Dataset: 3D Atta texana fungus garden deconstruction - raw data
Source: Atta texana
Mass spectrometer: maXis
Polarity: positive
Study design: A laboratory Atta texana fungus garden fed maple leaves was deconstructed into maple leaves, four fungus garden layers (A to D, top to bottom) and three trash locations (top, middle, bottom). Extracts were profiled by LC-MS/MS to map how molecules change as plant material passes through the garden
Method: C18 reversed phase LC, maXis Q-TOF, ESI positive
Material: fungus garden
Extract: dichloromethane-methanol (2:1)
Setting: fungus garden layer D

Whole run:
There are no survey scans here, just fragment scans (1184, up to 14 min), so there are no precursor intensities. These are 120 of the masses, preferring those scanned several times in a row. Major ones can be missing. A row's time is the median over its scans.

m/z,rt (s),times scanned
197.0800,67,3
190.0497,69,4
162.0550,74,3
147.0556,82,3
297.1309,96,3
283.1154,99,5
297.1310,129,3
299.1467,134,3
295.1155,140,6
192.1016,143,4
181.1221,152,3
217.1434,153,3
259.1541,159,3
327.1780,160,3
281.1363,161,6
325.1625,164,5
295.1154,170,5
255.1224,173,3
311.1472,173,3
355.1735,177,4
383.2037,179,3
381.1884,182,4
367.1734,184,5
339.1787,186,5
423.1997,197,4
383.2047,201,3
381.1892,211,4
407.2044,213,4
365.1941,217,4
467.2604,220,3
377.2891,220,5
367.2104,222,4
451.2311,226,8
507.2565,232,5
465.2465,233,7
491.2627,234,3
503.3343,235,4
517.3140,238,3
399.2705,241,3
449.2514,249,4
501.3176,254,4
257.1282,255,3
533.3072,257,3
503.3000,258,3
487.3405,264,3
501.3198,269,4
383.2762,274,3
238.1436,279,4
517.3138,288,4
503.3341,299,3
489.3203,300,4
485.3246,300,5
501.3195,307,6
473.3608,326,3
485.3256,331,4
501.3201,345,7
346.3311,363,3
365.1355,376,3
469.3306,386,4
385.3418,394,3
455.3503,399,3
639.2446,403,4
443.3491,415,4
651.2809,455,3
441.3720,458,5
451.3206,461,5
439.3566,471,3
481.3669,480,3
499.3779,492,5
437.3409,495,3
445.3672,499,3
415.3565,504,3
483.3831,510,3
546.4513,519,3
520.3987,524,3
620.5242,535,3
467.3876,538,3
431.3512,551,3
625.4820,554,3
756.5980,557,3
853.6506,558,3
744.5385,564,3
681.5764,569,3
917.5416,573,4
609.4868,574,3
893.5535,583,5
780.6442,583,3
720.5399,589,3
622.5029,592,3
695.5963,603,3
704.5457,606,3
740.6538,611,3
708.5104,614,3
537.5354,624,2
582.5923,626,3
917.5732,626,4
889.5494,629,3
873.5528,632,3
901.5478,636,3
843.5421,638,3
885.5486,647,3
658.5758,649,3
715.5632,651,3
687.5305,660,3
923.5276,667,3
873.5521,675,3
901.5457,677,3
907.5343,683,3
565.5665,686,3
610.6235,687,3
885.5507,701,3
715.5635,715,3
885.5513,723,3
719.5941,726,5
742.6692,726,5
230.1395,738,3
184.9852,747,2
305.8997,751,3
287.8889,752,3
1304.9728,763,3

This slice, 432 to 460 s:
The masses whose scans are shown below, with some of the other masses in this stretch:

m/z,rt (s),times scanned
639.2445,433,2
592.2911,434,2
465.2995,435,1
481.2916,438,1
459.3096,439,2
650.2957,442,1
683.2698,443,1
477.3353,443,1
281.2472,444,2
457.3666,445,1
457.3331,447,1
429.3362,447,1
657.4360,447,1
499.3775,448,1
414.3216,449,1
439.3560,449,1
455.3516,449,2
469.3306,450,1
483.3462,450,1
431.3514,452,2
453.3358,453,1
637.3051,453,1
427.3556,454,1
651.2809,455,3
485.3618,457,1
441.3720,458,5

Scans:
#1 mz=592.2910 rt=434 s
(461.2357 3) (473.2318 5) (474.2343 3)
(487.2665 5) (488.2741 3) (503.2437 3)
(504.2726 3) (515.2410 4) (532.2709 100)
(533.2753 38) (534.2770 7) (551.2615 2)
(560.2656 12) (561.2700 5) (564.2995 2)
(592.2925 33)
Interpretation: Likely formula C35H37N5O4 ([M+H]+, ion C35H38N5O4+).
Assigned peaks:
- m/z 473.2318 C31H29N4O+
- m/z 532.2709 C33H34N5O2+
- m/z 560.2656 C34H34N5O3+
- m/z 592.2925 C35H38N5O4+ precursor

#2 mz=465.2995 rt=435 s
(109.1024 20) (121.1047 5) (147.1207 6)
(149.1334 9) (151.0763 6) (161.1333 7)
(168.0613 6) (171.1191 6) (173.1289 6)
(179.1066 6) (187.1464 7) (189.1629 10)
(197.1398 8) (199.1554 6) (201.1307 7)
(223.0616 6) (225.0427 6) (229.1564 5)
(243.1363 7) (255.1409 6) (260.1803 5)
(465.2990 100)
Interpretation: Tentative composition C30H41O4+. A better scan would help confirm this.

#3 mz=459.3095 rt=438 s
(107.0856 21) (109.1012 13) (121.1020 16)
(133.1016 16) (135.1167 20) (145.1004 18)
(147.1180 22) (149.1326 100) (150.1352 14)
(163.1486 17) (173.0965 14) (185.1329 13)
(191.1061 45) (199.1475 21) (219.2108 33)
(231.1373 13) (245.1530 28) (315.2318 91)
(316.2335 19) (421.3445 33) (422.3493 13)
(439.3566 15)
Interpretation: Likely formula C28H42O5 ([M+H]+, ion C28H43O5+).
Assigned peaks:
- m/z 107.0856 C8H11+
- m/z 109.1012 C8H13+
- m/z 135.1167 C10H15+
- m/z 145.1004 C11H13+
- m/z 149.1326 C11H17+
- m/z 163.1486 C12H19+
- m/z 173.0965 C12H13O+
- m/z 185.1329 C14H17+
- m/z 191.1061 C12H15O2+
- m/z 199.1475 C15H19+
- m/z 219.2108 C16H27+
- m/z 231.1373 C15H19O2+
- m/z 245.1530 C16H21O2+
- m/z 315.2318 C21H31O2+
Chance of each structure for C28H42O5 [M+H]+:
- Chaxine B, CC(C)C(C)C=CC(C)C1CCC2C(=CC(=O)OC3(C)CCC(O)CC3=O)C(=O)CCC21C: 19%
- other: 81%

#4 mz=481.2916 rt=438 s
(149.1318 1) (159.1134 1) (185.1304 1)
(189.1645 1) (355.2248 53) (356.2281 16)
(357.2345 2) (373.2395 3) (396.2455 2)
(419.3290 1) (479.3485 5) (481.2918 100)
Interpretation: Appears at about the same time as scan 3, and together they fit one molecule, C28H42O5, as [M+H]+ there and [M+Na]+ here. The ion is then C28H42NaO5+.

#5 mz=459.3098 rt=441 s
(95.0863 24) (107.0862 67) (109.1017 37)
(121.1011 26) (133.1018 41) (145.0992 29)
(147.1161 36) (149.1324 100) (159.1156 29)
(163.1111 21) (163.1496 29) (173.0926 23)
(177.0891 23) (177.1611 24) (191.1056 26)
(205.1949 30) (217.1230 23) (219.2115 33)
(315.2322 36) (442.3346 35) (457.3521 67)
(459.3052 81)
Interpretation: Low-mass fragments fit 149.1324 C11H17+, 147.1161 C11H15+, 109.1017 C8H13+, 107.0862 C8H11+, 95.0863 C7H11+.

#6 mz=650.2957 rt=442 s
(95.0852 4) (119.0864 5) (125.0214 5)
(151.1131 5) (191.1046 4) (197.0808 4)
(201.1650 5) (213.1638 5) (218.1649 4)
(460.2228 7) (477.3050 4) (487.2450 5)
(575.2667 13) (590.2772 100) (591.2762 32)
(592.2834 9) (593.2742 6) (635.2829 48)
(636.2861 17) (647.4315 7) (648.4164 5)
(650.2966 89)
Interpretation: Tentative composition C37H40N5O6+. A better scan would help confirm this.
Assigned peaks:
- m/z 95.0852 C7H11+
- m/z 119.0864 C9H11+
- m/z 197.0808 C10H13O4+
- m/z 213.1638 C16H21+
- m/z 218.1649 C13H20N3+
- m/z 460.2228 C27H30N3O4+
- m/z 575.2667 C35H35N4O4+
- m/z 590.2772 C35H36N5O4+
- m/z 593.2742 C35H37N4O5+
- m/z 650.2966 C37H40N5O6+ precursor

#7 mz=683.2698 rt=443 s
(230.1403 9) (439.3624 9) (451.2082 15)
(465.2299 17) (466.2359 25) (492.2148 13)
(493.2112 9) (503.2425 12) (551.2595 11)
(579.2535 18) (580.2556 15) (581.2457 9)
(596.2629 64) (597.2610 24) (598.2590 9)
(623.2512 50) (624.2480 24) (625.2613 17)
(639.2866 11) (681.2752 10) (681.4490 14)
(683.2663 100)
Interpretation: Losses from the precursor: C2H4O2 to 623.2512.

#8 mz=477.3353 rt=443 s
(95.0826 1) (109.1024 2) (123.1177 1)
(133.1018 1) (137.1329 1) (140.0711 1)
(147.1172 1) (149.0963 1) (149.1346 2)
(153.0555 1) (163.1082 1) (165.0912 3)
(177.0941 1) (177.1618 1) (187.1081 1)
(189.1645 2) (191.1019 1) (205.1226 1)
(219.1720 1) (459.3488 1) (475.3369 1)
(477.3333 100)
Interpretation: Tentative composition C32H45O3+.

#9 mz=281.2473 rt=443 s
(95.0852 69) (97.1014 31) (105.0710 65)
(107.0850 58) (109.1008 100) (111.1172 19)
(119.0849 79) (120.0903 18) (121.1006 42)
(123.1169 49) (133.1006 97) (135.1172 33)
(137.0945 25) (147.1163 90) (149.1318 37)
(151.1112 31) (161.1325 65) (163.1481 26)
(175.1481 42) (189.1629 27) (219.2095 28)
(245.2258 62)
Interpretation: Composition C18H33O2+; not identified further. A better scan would help confirm this.
Assigned peaks:
- m/z 95.0852 C7H11+
- m/z 97.1014 C7H13+
- m/z 107.0850 C8H11+
- m/z 109.1008 C8H13+
- m/z 111.1172 C8H15+
- m/z 119.0849 C9H11+
- m/z 123.1169 C9H15+
- m/z 135.1172 C10H15+
- m/z 147.1163 C11H15+
- m/z 149.1318 C11H17+
- m/z 151.1112 C10H15O+
- m/z 163.1481 C12H19+
- m/z 219.2095 C16H27+
- m/z 245.2258 C18H29+

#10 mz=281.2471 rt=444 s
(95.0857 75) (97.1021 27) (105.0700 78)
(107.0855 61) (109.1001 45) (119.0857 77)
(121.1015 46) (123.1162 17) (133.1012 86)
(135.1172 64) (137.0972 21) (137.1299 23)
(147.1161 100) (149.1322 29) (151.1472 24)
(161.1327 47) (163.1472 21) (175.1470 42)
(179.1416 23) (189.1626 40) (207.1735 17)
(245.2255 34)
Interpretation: Tentatively the lipid FA 18:2 (C18H32O2, [M+H]+). A better scan would help confirm this.
Assigned peaks:
- m/z 95.0857 C7H11+
- m/z 105.0700 C8H9+
- m/z 107.0855 C8H11+
- m/z 109.1001 C8H13+
- m/z 119.0857 C9H11+
- m/z 123.1162 C9H15+
- m/z 135.1172 C10H15+
- m/z 147.1161 C11H15+
- m/z 149.1322 C11H17+
- m/z 151.1472 C11H19+
- m/z 163.1472 C12H19+
- m/z 207.1735 C14H23O+
- m/z 245.2255 C18H29+

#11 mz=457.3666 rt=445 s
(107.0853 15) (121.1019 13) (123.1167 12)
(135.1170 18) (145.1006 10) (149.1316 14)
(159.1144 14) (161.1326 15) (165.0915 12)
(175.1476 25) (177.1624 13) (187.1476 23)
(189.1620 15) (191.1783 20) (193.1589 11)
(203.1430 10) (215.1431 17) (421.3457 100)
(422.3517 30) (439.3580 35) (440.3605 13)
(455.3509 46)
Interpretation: Composition C30H49O3+; not identified further. A better scan would help confirm this.
Assigned peaks:
- m/z 107.0853 C8H11+
- m/z 123.1167 C9H15+
- m/z 135.1170 C10H15+
- m/z 145.1006 C11H13+
- m/z 149.1316 C11H17+
- m/z 161.1326 C12H17+
- m/z 165.0915 C10H13O2+
- m/z 175.1476 C13H19+
- m/z 187.1476 C14H19+
- m/z 191.1783 C14H23+
- m/z 193.1589 C13H21O+
- m/z 203.1430 C14H19O+
- m/z 215.1431 C15H19O+
- m/z 421.3457 C30H45O+
- m/z 439.3580 C30H47O2+

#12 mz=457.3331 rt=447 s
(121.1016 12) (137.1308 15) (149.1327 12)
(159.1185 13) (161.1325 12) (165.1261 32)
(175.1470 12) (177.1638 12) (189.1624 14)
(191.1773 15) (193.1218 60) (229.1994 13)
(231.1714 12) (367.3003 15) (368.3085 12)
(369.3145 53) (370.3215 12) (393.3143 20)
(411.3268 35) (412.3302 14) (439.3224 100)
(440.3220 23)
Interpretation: Losses from the precursor: H2O to 439.3224, CH2O2 to 411.3268. Low-mass fragments fit 161.1325 C12H17+, 149.1327 C11H17+.

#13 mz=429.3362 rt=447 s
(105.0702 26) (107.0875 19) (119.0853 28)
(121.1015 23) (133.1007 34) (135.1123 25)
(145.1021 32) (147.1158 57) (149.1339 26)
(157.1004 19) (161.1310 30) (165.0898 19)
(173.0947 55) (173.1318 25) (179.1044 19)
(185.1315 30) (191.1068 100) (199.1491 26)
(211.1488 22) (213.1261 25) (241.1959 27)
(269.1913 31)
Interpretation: Composition C28H45O3+; not identified further. A better scan would help confirm this.

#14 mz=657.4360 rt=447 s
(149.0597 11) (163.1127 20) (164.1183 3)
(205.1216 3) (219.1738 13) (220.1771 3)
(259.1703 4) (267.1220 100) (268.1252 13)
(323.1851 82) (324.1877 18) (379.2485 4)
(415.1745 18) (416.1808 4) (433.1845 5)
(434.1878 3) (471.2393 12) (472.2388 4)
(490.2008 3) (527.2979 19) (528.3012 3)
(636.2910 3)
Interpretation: [M+H]+ of C39H60O8; best candidate, uncertain: CC(C)(C)c1cc(CCC(=O)OCC(CO)(CO)COC(=O)CCc2cc(C(C)(C)C)c(O)c(C(C)(C)C)c2)cc(C(C)(C)C)c1O.
Assigned peaks:
- m/z 149.0597 C9H9O2+
- m/z 219.1738 C15H23O+
- m/z 259.1703 C17H23O2+
- m/z 267.1220 C14H19O5+
- m/z 323.1851 C18H27O5+
- m/z 379.2485 C22H35O5+
- m/z 415.1745 C23H27O7+
- m/z 433.1845 C23H29O8+
- m/z 471.2393 C27H35O7+
- m/z 527.2979 C31H43O7+
Chance of each structure for C39H60O8 [M+H]+:
- CC(C)(C)c1cc(CCC(=O)OCC(CO)(CO)COC(=O)CCc2cc(C(C)(C)C)c(O)c(C(C)(C)C)c2)cc(C(C)(C)C)c1O: 65%
- CC(C)(C)c1cc(CCC(=O)OCC(C)(COC(=O)CCc2cc(C(C)(C)C)c(O)c(C(C)(C)C)c2)C(O)O)cc(C(C)(C)C)c1O: 7%
- other: 28%

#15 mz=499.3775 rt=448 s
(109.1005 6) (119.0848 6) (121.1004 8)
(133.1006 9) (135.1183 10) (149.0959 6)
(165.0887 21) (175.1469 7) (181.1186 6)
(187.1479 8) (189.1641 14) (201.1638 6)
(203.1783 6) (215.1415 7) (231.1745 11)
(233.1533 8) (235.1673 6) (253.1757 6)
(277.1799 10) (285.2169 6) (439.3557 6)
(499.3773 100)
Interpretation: Tentative composition C32H51O4+.
Assigned peaks:
- m/z 109.1005 C8H13+
- m/z 119.0848 C9H11+
- m/z 149.0959 C10H13O+
- m/z 187.1479 C14H19+
- m/z 189.1641 C14H21+
- m/z 201.1638 C15H21+
- m/z 203.1783 C15H23+
- m/z 231.1745 C16H23O+
- m/z 233.1533 C15H21O2+
- m/z 277.1799 C17H25O3+
- m/z 439.3557 C30H47O2+
- m/z 499.3773 C32H51O4+ precursor

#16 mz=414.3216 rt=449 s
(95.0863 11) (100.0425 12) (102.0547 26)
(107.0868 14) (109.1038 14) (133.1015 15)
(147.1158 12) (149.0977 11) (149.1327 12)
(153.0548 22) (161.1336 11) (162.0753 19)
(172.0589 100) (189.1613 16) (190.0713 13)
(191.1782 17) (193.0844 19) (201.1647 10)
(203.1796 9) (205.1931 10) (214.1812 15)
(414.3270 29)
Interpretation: Tentative composition C23H44NO5+. A better scan would help confirm this.

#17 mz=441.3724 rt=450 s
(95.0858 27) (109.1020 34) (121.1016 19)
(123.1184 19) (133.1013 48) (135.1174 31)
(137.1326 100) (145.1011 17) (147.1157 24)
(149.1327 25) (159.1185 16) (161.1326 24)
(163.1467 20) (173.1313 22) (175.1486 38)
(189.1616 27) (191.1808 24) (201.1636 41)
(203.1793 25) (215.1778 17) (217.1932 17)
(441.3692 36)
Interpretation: Likely formula C30H48O2 ([M+H]+, ion C30H49O2+).
Assigned peaks:
- m/z 95.0858 C7H11+
- m/z 109.1020 C8H13+
- m/z 135.1174 C10H15+
- m/z 137.1326 C10H17+
- m/z 145.1011 C11H13+
- m/z 149.1327 C11H17+
- m/z 161.1326 C12H17+
- m/z 173.1313 C13H17+
- m/z 175.1486 C13H19+
- m/z 201.1636 C15H21+
- m/z 203.1793 C15H23+
- m/z 441.3692 C30H49O2+ precursor
Chance of each structure for C30H48O2 [M+H]+:
- Soyaspongenol C, CC1(C)C=CC2(C)CCC3(C)C(=CCC4C5(C)CCC(O)C(C)(CO)C5CCC43C)C2C1: 24%
- Betulinaldehyde, C=C(C)C1CCC2(C=O)CCC3(C)C(CCC4C5(C)CCC(O)C(C)(C)C5CCC43C)C12: 8%
- 22-Hydoxy-2-hopen-1-one, CC(C)(O)C1CCC2(C)C1CCC1(C)C2CCC2C3(C)C(=O)C=CC(C)(C)C3CCC21C: 8%
- other: 60%

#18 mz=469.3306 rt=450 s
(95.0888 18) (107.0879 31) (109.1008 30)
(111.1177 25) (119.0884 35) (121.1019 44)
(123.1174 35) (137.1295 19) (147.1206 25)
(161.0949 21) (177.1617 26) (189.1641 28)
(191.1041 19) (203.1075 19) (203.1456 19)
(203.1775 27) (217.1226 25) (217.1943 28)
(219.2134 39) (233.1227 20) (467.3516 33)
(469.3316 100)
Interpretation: Composition C30H45O4+; not identified further.

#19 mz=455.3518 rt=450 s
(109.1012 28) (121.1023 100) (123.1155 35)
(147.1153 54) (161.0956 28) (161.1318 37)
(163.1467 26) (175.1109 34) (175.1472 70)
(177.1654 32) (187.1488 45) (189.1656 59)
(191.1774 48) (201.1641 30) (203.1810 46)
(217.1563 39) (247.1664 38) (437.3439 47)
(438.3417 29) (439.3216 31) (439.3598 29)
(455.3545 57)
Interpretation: Low-mass fragments fit 161.1318 C12H17+, 109.1012 C8H13+.

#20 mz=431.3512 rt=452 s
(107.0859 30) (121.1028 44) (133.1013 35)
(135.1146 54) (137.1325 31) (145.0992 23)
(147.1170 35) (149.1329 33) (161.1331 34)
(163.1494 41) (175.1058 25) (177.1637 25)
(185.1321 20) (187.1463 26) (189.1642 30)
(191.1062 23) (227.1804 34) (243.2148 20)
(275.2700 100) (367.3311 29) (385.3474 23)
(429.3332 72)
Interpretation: Composition C28H47O3+; not identified further.

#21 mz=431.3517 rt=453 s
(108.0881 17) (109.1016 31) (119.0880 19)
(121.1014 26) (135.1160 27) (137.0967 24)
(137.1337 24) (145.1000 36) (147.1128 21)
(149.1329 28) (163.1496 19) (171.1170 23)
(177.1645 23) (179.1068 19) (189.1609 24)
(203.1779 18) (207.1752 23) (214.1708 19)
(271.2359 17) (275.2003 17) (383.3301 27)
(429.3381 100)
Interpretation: Composition C28H47O3+; not identified further.

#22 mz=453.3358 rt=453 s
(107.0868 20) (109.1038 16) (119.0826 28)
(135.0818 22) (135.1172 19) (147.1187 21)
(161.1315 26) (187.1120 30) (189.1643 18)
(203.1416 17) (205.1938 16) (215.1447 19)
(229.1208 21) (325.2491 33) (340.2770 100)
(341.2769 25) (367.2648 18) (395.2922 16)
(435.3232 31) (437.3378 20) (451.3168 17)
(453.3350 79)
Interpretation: Composition C30H45O3+; not identified further. A better scan would help confirm this.
Assigned peaks:
- m/z 135.1172 C10H15+
- m/z 161.1315 C12H17+
- m/z 187.1120 C13H15O+
- m/z 189.1643 C14H21+
- m/z 205.1938 C15H25+
- m/z 340.2770 C24H36O+•
- m/z 395.2922 C27H39O2+
- m/z 435.3232 C30H43O2+
- m/z 453.3350 C30H45O3+ precursor

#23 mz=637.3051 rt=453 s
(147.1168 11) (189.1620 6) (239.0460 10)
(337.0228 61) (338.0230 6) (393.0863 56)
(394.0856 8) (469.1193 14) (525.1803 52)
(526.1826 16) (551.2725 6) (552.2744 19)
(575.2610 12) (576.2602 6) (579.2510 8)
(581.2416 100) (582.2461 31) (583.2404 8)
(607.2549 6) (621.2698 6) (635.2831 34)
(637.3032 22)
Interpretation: Tentative composition C33H51O8P2+.
Assigned peaks:
- m/z 147.1168 C11H15+
- m/z 239.0460 C11H12O4P+
- m/z 337.0228 C11H15O8P2+
- m/z 393.0863 C15H23O8P2+
- m/z 469.1193 C21H27O8P2+
- m/z 525.1803 C25H35O8P2+
- m/z 552.2744 C29H46O6P2+•
- m/z 581.2416 C29H43O8P2+
- m/z 607.2549 C31H45O8P2+
- m/z 637.3032 C33H51O8P2+ precursor
Chance of each structure for C33H50O8P2 [M+H]+:
- CC(C)(C)c1ccc(OP2(=O)OCC3(CO2)COP(=O)(Oc2ccc(C(C)(C)C)cc2C(C)(C)C)OC3)c(C(C)(C)C)c1: 47%
- other: 53%

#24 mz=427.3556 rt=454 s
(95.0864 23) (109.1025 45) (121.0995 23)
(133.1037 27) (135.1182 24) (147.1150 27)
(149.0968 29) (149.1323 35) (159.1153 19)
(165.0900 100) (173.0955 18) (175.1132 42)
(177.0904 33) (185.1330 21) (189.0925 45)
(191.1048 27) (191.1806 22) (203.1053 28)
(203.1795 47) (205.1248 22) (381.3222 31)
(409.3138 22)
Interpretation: Composition C29H47O2+; not identified further.

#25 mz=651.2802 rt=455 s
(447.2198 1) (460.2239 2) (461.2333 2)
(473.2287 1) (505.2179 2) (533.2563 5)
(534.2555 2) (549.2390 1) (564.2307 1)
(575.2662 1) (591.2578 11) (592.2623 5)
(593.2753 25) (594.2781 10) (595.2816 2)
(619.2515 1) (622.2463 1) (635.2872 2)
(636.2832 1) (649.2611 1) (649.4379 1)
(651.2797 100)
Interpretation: Tentative composition C37H39N4O7+. A better scan would help confirm this.
Assigned peaks:
- m/z 460.2239 C27H30N3O4+
- m/z 473.2287 C25H33N2O7+
- m/z 533.2563 C33H33N4O3+
- m/z 575.2662 C35H35N4O4+
- m/z 591.2578 C35H35N4O5+
- m/z 593.2753 C35H37N4O5+
- m/z 619.2515 C36H35N4O6+
- m/z 651.2797 C37H39N4O7+ precursor

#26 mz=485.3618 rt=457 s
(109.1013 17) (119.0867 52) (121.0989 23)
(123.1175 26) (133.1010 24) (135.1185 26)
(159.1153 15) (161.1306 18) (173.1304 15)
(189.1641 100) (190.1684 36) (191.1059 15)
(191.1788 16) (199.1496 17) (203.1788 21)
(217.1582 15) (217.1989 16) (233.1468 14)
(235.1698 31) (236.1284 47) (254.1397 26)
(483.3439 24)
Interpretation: Composition C31H49O4+; not identified further.

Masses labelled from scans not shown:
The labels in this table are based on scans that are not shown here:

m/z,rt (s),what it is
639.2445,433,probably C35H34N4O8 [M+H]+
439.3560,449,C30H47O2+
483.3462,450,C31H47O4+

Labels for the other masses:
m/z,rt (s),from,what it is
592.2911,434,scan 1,probably C35H37N5O4 [M+H]+
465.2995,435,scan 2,tentatively C30H41O4+
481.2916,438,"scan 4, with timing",probably [M+Na]+ of the molecule that gives 459.3096 (C28H42O5)
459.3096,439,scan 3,probably C28H42O5 [M+H]+
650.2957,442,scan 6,tentatively C37H40N5O6+
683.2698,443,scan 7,unassigned
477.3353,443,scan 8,tentatively C32H45O3+
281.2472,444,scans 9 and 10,"tentatively FA 18:2, C18H32O2 [M+H]+"
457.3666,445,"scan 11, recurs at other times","probably C30H49O3+ (perhaps background, or a peak's tail)"
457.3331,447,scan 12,unassigned
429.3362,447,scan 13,probably C28H45O3+
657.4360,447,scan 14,"tentatively CC(C)(C)c1cc(CCC(=O)OCC(CO)(CO)COC(=O)CCc2cc(C(C)(C)C)c(O)c(C(C)(C)C)c2)cc(C(C)(C)C)c1O, C39H60O8 [M+H]+, usually a lab contaminant"
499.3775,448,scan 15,tentatively C32H51O4+
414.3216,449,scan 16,tentatively C23H44NO5+
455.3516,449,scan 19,unassigned
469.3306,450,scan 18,probably C30H45O4+
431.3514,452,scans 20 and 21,probably C28H47O3+
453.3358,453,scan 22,probably C30H45O3+
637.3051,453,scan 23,tentatively C33H51O8P2+
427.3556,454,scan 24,probably C29H47O2+
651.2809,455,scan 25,tentatively C37H39N4O7+
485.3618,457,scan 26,probably C31H49O4+
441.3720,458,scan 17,probably C30H48O2 [M+H]+

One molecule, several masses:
- At 439 s, 2 masses probably come from one molecule, C28H42O5: 459.3096 [M+H]+ and 481.2916 [M+Na]+.